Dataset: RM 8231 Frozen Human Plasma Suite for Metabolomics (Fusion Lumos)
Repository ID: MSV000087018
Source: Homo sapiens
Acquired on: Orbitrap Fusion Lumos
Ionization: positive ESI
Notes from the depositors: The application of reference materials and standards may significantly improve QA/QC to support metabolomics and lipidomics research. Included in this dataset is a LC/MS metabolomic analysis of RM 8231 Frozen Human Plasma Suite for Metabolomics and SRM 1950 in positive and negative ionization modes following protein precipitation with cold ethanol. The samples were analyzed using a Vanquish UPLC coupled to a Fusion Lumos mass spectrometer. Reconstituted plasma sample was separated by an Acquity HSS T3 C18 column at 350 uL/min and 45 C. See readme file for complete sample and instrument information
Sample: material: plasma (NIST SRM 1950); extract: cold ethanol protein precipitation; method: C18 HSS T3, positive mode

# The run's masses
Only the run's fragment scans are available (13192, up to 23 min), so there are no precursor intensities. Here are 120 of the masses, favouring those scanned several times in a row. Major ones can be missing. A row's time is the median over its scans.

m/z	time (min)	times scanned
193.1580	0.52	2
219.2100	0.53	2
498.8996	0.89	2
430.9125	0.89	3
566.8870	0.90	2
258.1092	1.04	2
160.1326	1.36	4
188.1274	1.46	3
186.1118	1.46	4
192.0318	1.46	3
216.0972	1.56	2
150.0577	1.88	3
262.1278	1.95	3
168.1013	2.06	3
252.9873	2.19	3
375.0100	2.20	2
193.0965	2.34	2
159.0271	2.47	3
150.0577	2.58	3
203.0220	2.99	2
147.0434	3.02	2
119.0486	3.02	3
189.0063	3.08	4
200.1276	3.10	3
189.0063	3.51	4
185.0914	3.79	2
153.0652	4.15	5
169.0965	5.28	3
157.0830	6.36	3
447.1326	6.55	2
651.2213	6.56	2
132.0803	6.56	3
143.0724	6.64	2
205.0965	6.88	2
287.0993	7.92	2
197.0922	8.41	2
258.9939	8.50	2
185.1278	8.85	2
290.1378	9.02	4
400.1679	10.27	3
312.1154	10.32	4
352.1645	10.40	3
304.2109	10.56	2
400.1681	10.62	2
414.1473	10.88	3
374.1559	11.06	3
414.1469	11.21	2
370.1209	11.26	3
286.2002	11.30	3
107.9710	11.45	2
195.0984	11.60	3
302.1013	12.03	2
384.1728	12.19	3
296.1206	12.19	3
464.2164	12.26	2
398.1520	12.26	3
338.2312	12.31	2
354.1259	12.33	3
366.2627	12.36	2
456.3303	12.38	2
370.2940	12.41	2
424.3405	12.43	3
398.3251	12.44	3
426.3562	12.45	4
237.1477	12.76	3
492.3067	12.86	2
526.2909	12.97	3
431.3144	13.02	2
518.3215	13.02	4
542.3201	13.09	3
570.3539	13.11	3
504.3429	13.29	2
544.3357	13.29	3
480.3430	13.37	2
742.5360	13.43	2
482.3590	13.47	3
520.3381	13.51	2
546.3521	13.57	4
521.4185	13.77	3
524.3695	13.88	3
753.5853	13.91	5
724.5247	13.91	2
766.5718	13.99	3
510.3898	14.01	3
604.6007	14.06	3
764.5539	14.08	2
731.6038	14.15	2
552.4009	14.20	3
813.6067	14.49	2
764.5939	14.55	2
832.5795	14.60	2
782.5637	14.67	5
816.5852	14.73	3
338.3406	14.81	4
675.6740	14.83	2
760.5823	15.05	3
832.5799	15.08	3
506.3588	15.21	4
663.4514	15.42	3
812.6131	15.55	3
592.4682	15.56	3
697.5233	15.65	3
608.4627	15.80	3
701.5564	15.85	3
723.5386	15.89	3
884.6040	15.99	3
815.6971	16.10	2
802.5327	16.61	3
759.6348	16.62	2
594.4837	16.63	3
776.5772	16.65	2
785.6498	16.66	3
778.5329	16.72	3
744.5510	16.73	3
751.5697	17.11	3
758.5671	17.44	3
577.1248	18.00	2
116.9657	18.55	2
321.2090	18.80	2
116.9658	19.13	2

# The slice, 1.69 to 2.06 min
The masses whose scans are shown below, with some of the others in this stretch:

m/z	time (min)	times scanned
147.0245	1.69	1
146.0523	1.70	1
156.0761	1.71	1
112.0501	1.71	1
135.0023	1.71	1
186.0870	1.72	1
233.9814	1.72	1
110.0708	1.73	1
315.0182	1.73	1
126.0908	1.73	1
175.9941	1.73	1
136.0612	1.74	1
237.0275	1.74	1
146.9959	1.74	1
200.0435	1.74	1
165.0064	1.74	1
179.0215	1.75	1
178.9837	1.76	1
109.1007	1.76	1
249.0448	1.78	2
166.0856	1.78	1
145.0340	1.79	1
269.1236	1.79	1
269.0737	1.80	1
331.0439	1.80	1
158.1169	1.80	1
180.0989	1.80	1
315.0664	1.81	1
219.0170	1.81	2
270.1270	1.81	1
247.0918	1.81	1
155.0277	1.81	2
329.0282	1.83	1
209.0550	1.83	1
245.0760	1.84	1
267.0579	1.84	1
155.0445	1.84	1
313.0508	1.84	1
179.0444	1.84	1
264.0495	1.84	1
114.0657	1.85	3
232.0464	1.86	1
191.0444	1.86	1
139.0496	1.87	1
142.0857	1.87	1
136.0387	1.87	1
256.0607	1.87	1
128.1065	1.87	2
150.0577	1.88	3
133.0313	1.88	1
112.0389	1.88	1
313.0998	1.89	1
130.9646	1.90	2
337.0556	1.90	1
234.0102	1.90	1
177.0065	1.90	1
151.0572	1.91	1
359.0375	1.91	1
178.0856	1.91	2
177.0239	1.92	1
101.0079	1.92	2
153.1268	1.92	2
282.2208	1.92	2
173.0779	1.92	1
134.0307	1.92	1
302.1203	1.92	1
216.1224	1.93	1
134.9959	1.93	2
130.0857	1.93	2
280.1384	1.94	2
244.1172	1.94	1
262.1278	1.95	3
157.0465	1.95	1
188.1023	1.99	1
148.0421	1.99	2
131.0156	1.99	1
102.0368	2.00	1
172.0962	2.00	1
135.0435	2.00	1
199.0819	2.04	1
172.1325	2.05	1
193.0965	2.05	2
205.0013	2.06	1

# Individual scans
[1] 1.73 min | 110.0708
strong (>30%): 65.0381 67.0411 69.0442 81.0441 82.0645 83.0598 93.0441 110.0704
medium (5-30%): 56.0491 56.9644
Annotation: The ion is C5H8N3+. May be an in-source fragment.
Assigned peaks: 56.0491 C3H6N+ (C2H2N2 lost) | 69.0442 C3H5N2+ (C2H3N lost) | 81.0441 C4H5N2+ (CH3N lost) | 83.0598 C4H7N2+ (HCN lost) | 93.0441 C5H5N2+ (NH3 lost) | 110.0704 precursor

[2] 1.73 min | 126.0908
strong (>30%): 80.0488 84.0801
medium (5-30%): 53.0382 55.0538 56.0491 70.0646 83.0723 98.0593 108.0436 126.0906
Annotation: The ion is C7H12NO+.
Assigned peaks: 53.0382 C4H5+ (C3H7NO lost) | 55.0538 C4H7+ (C3H5NO lost) | 56.0491 C3H6N+ (C4H6O lost) | 70.0646 C4H8N+ (C3H4O lost) | 80.0488 C5H6N+ (C2H6O lost) | 84.0801 C5H10N+ (C2H2O lost) | 98.0593 C5H8NO+ (C2H4 lost) | 126.0906 precursor

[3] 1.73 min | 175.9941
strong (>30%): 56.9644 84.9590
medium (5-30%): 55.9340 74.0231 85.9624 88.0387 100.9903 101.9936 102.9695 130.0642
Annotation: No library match. No confident formula. Precursor loses C2H2O3 to 101.9936.

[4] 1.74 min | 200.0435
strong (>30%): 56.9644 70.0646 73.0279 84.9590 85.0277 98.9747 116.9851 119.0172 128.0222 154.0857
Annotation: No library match. No confident formula.

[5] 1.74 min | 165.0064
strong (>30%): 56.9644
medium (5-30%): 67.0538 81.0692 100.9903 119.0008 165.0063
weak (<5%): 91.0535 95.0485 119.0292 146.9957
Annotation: Likely calcium adduct ion: CaC3H9O5+.

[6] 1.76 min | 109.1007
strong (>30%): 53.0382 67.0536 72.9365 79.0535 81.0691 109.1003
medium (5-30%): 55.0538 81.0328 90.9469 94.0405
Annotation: The ion is C8H13+. May be an in-source fragment.
Assigned peaks: 53.0382 C4H5+ (C4H8 lost) | 55.0538 C4H7+ (C4H6 lost) | 67.0536 C5H7+ (C3H6 lost) | 79.0535 C6H7+ (C2H6 lost) | 81.0691 C6H9+ (C2H4 lost) | 109.1003 precursor

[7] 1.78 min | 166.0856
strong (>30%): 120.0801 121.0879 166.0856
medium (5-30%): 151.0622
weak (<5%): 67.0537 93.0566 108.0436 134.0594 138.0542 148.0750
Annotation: Likely formula C9H11NO2 ([M+H]+, ion C9H12NO2+). Likely class: Pyridines and derivatives.
Assigned peaks: 120.0801 C8H10N+ (CH2O2 lost) | 121.0879 C8H11N+• | 148.0750 C9H10NO+ (H2O lost) | 151.0622 C8H9NO2+• | 166.0856 precursor

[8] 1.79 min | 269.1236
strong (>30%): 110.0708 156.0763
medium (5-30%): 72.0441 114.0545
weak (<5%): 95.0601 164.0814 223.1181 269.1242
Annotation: [M+H]+ of N-Acetyl-L-carnosine (C11H16N4O4); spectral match. CC(=O)NCCC(=O)NC(Cc1cnc[nH]1)C(=O)O.
Assigned peaks: 72.0441 C3H6NO+ | 95.0601 C5H7N2+ | 110.0708 C5H8N3+ histidine immonium | 114.0545 C5H8NO2+ from *C(=O)CCNC(C)=O | 156.0763 C6H10N3O2+ from *NC(Cc1cnc[nH]1)C(=O)O | 164.0814 C8H10N3O+ | 223.1181 C10H15N4O2+ (CH2O2 lost) | 269.1242 precursor

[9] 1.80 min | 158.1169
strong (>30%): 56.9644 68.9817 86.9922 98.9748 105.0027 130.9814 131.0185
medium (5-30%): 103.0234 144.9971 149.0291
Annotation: Tentative composition C8H16NO2+. A better scan would help confirm this. Much of the strong signal is not assigned to this ion.

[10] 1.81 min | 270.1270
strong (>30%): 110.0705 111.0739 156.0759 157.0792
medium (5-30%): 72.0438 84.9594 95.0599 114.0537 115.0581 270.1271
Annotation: [M+H]+ of C11H16N4O4, probably N-Acetyl-L-carnosine, CC(=O)NCCC(=O)NC(Cc1cnc[nH]1)C(=O)O. The selected precursor is its M+1 isotope peak.

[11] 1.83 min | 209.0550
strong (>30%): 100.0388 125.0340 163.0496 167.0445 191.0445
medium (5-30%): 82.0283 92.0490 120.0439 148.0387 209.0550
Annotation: The ion is C9H9N2O4+.
Assigned peaks: 82.0283 C4H4NO+ | 92.0490 C6H6N+ | 100.0388 C4H6NO2+ | 120.0439 C7H6NO+ (C2H3NO3 lost) | 125.0340 C5H5N2O2+ (C4H4O2 lost) | 148.0387 C8H6NO2+ (CH3NO2 lost) | 163.0496 C8H7N2O2+ (CH2O2 lost) | 167.0445 C7H7N2O3+ (C2H2O lost) | 191.0445 C9H7N2O3+ (H2O lost) | 209.0550 precursor

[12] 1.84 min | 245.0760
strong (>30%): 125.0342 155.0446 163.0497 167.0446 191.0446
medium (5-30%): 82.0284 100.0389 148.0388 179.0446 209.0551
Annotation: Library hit: Pseudouridine; C9H12N2O6; [M+H]+; O=c1[nH]cc(C2OC(CO)C(O)C2O)c(=O)[nH]1. Belongs to Nucleoside and nucleotide analogues.
Assigned peaks: 82.0284 C4H4NO+ | 125.0342 C5H5N2O2+ | 148.0388 C8H6NO2+ | 155.0446 C6H7N2O3+ (C3H6O3 lost) | 163.0497 C8H7N2O2+ | 167.0446 C7H7N2O3+ (C2H6O3 lost) | 179.0446 C8H7N2O3+ | 191.0446 C9H7N2O3+ (3 H2O lost)

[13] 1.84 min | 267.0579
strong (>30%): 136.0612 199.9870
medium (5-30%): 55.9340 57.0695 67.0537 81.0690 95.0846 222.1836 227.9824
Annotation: Appears at about the same time as scan 12, and together they fit one molecule, C9H12N2O6, as [M+H]+ there and [M+Na]+ here. That would make the ion C9H12N2NaO6+.

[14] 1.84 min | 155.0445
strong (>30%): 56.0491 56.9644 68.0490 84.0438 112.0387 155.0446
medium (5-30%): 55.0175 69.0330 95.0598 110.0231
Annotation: The ion is C6H7N2O3+.
Assigned peaks: 55.0175 C3H3O+ | 56.0491 C3H6N+ (C3HNO3 lost) | 68.0490 C4H6N+ (C2HNO3 lost) | 69.0330 C4H5O+ (C2H2N2O2 lost) | 84.0438 C4H6NO+ (C2HNO2 lost) | 110.0231 C5H4NO2+ (CH3NO lost) | 112.0387 C5H6NO2+ (HNCO lost) | 155.0446 precursor

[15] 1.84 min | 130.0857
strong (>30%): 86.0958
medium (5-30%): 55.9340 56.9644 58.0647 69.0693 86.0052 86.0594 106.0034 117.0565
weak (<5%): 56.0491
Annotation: The ion is C6H12NO2+. May be an in-source fragment.
Assigned peaks: 56.0491 C3H6N+ (C3H6O2 lost) | 58.0647 C3H8N+ (C3H4O2 lost) | 69.0693 C5H9+ (CH3NO2 lost) | 86.0594 C4H8NO+ (C2H4O lost) | 86.0958 C5H12N+ (CO2 lost)

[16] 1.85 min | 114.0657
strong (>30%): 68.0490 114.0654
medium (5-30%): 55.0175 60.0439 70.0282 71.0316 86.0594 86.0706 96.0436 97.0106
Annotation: Likely formula C4H7N3O ([M+H]+, ion C4H8N3O+).

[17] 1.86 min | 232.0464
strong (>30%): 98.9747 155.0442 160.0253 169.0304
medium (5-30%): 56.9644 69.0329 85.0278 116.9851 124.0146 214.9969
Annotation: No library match. No confident formula. Low-mass fragments fit 155.0442 C6H7N2O3+, 85.0278 C4H5O2+, 69.0329 C4H5O+.

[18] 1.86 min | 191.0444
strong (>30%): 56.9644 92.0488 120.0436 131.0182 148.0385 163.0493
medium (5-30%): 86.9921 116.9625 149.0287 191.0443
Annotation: Tentative composition C9H7N2O3+. Much of the strong signal is not assigned to this ion.

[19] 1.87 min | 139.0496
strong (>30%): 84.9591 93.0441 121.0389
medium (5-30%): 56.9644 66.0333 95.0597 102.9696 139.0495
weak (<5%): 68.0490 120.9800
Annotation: The ion is C6H7N2O2+.

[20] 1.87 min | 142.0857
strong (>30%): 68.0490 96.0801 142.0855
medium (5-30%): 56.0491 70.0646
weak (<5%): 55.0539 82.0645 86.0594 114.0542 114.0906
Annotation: The ion is C7H12NO2+. Likely class: Carboxylic acids and derivatives. May be an in-source fragment.
Assigned peaks: 56.0491 C3H6N+ (C4H6O2 lost) | 68.0490 C4H6N+ (C3H6O2 lost) | 70.0646 C4H8N+ (C3H4O2 lost) | 96.0801 C6H10N+ (CH2O2 lost) | 114.0542 C5H8NO2+ (C2H4 lost) | 114.0906 C6H12NO+ (CO lost) | 142.0855 precursor

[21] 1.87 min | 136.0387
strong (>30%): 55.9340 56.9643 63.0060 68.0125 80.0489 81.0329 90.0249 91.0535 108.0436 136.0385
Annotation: Tentative composition C7H6NO2+.

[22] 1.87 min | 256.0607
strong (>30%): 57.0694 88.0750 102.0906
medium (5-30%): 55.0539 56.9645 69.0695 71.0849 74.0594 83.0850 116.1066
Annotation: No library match. Formula candidates: C9H15NNaO4S+, score 0.23. Low-mass fragments fit 102.0906 C5H12NO+, 88.0750 C4H10NO+, 74.0594 C3H8NO+, 55.0539 C4H7+.

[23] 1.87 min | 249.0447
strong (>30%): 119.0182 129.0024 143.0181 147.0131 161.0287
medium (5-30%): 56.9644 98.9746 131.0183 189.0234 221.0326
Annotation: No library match. No confident formula. Precursor loses C2H4O2 to 189.0234.

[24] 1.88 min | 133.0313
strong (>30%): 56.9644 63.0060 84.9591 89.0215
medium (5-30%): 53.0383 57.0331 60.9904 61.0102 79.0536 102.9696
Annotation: Tentative composition C5H9O2S+. A better scan would help confirm this. Much of the strong signal is not assigned to this ion.

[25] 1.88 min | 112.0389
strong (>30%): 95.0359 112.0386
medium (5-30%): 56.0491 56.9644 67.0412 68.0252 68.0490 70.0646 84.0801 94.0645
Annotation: The ion is C5H6NO2+.
Possible structures for C5H5NO2 [M+H]+ (probability): 0.15 1-oxidopyridin-1-ium-3-ol, [O-][n+]1cccc(O)c1 | 0.09 N-pyran-4-ylidenehydroxylamine, ON=c1ccocc1 | 0.08 [O-][n+]1ccc(O)cc1 (in silico) | 0.68 none of these
Assigned peaks: 56.0491 C3H6N+ (C2O2 lost) | 68.0490 C4H6N+ (CO2 lost) | 95.0359 C5H5NO+• | 112.0386 precursor

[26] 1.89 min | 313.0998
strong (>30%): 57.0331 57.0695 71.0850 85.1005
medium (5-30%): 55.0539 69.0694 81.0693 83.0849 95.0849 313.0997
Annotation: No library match. Formula candidates: C17H17N2O2S+, score 0.25; C11H18N2NaO7+, score 0.22. Low-mass fragments fit 95.0849 C7H11+, 85.1005 C6H13+, 83.0849 C6H11+, 81.0693 C6H9+, 71.0850 C5H11+, 69.0694 C5H9+, 57.0695 C4H9+, 57.0331 C3H5O+, 55.0539 C4H7+.

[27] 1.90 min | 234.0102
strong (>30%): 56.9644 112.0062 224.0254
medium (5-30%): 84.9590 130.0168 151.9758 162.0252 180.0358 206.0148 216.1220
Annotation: Likely calcium adduct ion: CaC6H12NO4S+.

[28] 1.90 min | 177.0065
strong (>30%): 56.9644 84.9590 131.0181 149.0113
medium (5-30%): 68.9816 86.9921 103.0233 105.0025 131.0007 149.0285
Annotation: Reads as metal adduct ion.

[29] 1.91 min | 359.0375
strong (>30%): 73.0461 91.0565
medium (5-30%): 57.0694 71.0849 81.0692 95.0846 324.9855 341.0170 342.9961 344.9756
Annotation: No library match. No confident formula. Low-mass fragments fit 95.0846 C7H11+, 81.0692 C6H9+, 71.0849 C5H11+, 57.0694 C4H9+.

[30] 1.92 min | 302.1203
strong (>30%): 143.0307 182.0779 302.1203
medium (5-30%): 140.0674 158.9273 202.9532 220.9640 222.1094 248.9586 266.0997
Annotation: Likely formula C11H21NO7 ([M+Na]+, ion C11H21NNaO7+).
Possible structures for C11H21NO7 [M+Na]+ (probability): 0.13 CC(C)C(NC(C=O)C(O)C(O)C(O)CO)C(=O)O | 0.05 N-(1-deoxy-fructopyranos-1-yl)-valine betaine, CC(C)C(NCC1(O)OCC(O)C(O)C1O)C(=O)O | 0.82 none of these
Assigned peaks: 140.0674 C5H11NNaO2+ | 143.0307 C4H8NaO4+ | 182.0779 C7H13NNaO3+ | 222.1094 C10H17NNaO3+ (CH4O4 lost) | 302.1203 precursor

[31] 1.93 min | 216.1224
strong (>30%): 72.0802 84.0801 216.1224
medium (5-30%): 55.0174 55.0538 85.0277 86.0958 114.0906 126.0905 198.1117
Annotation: The ion is C10H18NO4+.
Assigned peaks: 55.0174 C3H3O+ | 55.0538 C4H7+ | 72.0802 C4H10N+ | 84.0801 C5H10N+ | 85.0277 C4H5O2+ | 86.0958 C5H12N+ | 114.0906 C6H12NO+ | 126.0905 C7H12NO+ (C3H6O3 lost) | 198.1117 C10H16NO3+ (H2O lost) | 216.1224 precursor

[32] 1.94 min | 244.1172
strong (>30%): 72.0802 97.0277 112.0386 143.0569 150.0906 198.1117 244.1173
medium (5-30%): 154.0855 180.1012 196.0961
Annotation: The ion is C11H18NO5+. Likely class: Carboxylic acids and derivatives.
Assigned peaks: 72.0802 C4H10N+ | 97.0277 C5H5O2+ | 112.0386 C5H6NO2+ | 150.0906 C9H12NO+ (C2H6O4 lost) | 154.0855 C8H12NO2+ (C3H6O3 lost) | 180.1012 C10H14NO2+ (CH2O2 + H2O lost) | 196.0961 C10H14NO3+ (CH4O2 lost) | 198.1117 C10H16NO3+ (CH2O2 lost) | 244.1173 precursor

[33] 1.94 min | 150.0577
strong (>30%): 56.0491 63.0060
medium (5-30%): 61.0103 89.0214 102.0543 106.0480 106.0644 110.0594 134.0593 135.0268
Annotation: [M+H]+ of C5H11NO2S, probably Methionine, CSCCC(N)C(=O)O. Much of the strong signal is not assigned to this ion.

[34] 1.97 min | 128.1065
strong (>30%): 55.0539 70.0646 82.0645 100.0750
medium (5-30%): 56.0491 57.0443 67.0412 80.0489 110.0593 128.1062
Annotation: The ion is C7H14NO+.
Assigned peaks: 55.0539 C4H7+ (C3H7NO lost) | 56.0491 C3H6N+ (C4H8O lost) | 70.0646 C4H8N+ (C3H6O lost) | 80.0489 C5H6N+ | 82.0645 C5H8N+ (C2H6O lost) | 100.0750 C5H10NO+ (C2H4 lost) | 128.1062 precursor

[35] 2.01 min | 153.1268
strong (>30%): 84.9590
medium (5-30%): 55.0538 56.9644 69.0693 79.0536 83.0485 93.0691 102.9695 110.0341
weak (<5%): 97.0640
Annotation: Likely formula C10H16O ([M+H]+, ion C10H17O+). Much of the strong signal is not assigned to this ion.

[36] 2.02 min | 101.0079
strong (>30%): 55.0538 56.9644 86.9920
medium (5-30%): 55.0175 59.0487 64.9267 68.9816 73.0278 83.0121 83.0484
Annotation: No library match. No confident formula. Precursor loses CH4O to 68.9816.

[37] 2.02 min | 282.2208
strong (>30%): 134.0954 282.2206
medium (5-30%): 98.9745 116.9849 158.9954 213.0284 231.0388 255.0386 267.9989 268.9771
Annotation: The ion is C20H28N+.

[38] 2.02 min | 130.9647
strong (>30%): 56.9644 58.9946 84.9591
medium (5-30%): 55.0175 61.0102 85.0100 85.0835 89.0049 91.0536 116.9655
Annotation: Reads as inorganic or metal-containing ion. A better scan would help confirm this.

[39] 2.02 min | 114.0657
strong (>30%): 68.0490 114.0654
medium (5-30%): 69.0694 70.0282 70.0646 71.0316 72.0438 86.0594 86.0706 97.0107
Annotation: Likely formula C4H7N3O ([M+H]+, ion C4H8N3O+).

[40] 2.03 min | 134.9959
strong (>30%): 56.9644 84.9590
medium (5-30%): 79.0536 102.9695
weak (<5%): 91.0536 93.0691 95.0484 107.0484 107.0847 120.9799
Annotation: Likely calcium adduct ion: CaC2H7O4+.

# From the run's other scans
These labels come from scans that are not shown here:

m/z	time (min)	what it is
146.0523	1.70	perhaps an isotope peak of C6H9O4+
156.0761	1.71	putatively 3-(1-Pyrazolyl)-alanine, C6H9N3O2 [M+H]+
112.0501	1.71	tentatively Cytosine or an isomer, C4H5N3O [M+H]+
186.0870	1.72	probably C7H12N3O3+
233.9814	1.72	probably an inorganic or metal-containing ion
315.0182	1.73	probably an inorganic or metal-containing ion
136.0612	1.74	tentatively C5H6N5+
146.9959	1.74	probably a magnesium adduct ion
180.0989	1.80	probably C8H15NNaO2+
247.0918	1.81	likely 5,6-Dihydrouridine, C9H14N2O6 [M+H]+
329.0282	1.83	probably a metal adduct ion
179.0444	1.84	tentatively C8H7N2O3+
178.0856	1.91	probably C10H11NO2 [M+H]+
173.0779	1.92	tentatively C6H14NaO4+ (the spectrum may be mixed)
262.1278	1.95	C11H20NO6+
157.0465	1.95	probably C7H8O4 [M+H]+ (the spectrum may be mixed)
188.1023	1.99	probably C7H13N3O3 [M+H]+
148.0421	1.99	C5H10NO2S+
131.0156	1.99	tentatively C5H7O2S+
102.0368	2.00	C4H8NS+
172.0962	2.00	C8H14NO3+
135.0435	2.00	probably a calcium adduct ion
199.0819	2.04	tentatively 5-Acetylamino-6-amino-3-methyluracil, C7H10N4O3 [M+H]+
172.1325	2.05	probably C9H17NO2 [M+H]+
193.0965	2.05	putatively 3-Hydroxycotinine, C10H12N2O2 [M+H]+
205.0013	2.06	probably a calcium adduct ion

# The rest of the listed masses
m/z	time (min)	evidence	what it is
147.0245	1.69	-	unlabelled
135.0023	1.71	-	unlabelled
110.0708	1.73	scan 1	C5H8N3+
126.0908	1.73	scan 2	C7H12NO+
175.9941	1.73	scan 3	unlabelled
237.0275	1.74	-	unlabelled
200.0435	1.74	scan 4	unlabelled
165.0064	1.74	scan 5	probably a calcium adduct ion
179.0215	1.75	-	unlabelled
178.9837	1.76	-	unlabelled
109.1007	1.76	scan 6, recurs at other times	C8H13+ (perhaps background, or a peak's tail)
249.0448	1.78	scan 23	unlabelled
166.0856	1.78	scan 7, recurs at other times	probably C9H11NO2 [M+H]+ (perhaps background, or a peak's tail)
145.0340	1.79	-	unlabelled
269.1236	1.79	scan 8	putatively N-Acetyl-L-carnosine, C11H16N4O4 [M+H]+
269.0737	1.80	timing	probably [M+Na]+ of the molecule that gives 247.0918 (likely 5,6-Dihydrouridine)
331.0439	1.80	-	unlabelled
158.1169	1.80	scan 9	tentatively C8H16NO2+ (the spectrum may be mixed)
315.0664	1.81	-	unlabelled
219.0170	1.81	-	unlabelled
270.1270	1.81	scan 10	perhaps an isotope peak of C11H17N4O4+
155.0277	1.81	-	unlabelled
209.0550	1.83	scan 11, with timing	probably [M+H-2H2O]+ of the molecule that gives 245.0760 (putatively Pseudouridine)
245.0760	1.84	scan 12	putatively Pseudouridine, C9H12N2O6 [M+H]+
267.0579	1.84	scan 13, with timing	probably [M+Na]+ of the molecule that gives 245.0760 (putatively Pseudouridine)
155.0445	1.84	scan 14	C6H7N2O3+
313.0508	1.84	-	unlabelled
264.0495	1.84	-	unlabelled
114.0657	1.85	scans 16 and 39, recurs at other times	probably C4H7N3O [M+H]+ (perhaps background, or a peak's tail)
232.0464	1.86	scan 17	unlabelled
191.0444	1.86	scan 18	tentatively C9H7N2O3+ (the spectrum may be mixed)
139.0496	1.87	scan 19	probably C6H7N2O2+
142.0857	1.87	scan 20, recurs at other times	C7H12NO2+ (perhaps background, or a peak's tail)
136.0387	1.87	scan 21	tentatively C7H6NO2+
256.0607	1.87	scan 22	unlabelled
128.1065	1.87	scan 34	C7H14NO+
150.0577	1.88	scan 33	likely Methionine, C5H11NO2S [M+H]+ (the spectrum may be mixed)
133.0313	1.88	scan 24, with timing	probably [M+H-NH3]+ of the molecule that gives 150.0577 (likely Methionine)
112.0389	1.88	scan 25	C5H6NO2+
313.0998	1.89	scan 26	unlabelled
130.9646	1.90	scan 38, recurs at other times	probably an inorganic or metal-containing ion (perhaps background, or a peak's tail)
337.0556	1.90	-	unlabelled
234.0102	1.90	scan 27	probably a calcium adduct ion
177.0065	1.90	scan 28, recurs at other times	probably a metal adduct ion (perhaps background, or a peak's tail)
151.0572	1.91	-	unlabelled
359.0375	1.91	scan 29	unlabelled
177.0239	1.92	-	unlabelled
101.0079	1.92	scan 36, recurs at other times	unlabelled (perhaps background, or a peak's tail)
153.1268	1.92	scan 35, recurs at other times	probably C10H16O [M+H]+ (the spectrum may be mixed) (perhaps background, or a peak's tail)
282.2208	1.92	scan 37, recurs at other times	probably C20H28N+ (perhaps background, or a peak's tail)
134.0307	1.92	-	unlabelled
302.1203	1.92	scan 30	probably C11H21NO7 [M+Na]+
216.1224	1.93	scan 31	C10H18NO4+
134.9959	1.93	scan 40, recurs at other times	probably a calcium adduct ion (perhaps background, or a peak's tail)
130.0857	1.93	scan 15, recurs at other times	C6H12NO2+ (perhaps background, or a peak's tail)
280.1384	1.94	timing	probably [M+H]+ of the molecule that gives 302.1203 (C11H21NO7)
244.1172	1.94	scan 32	C11H18NO5+

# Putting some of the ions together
- At 1.81 min, 2 masses probably come from one molecule, likely 5,6-Dihydrouridine (C9H14N2O6): 247.0918 [M+H]+ and 269.0737 [M+Na]+.
- At 1.84 min, 3 masses probably come from one molecule, putatively Pseudouridine (C9H12N2O6): 245.0760 [M+H]+, 267.0579 [M+Na]+ and 209.0550 [M+H-2H2O]+.
- At 1.88 min, 2 masses probably come from one molecule, likely Methionine (C5H11NO2S): 150.0577 [M+H]+ and 133.0313 [M+H-NH3]+.
- At 1.92 min, 2 masses probably come from one molecule, C11H21NO7: 302.1203 [M+Na]+ and 280.1384 [M+H]+.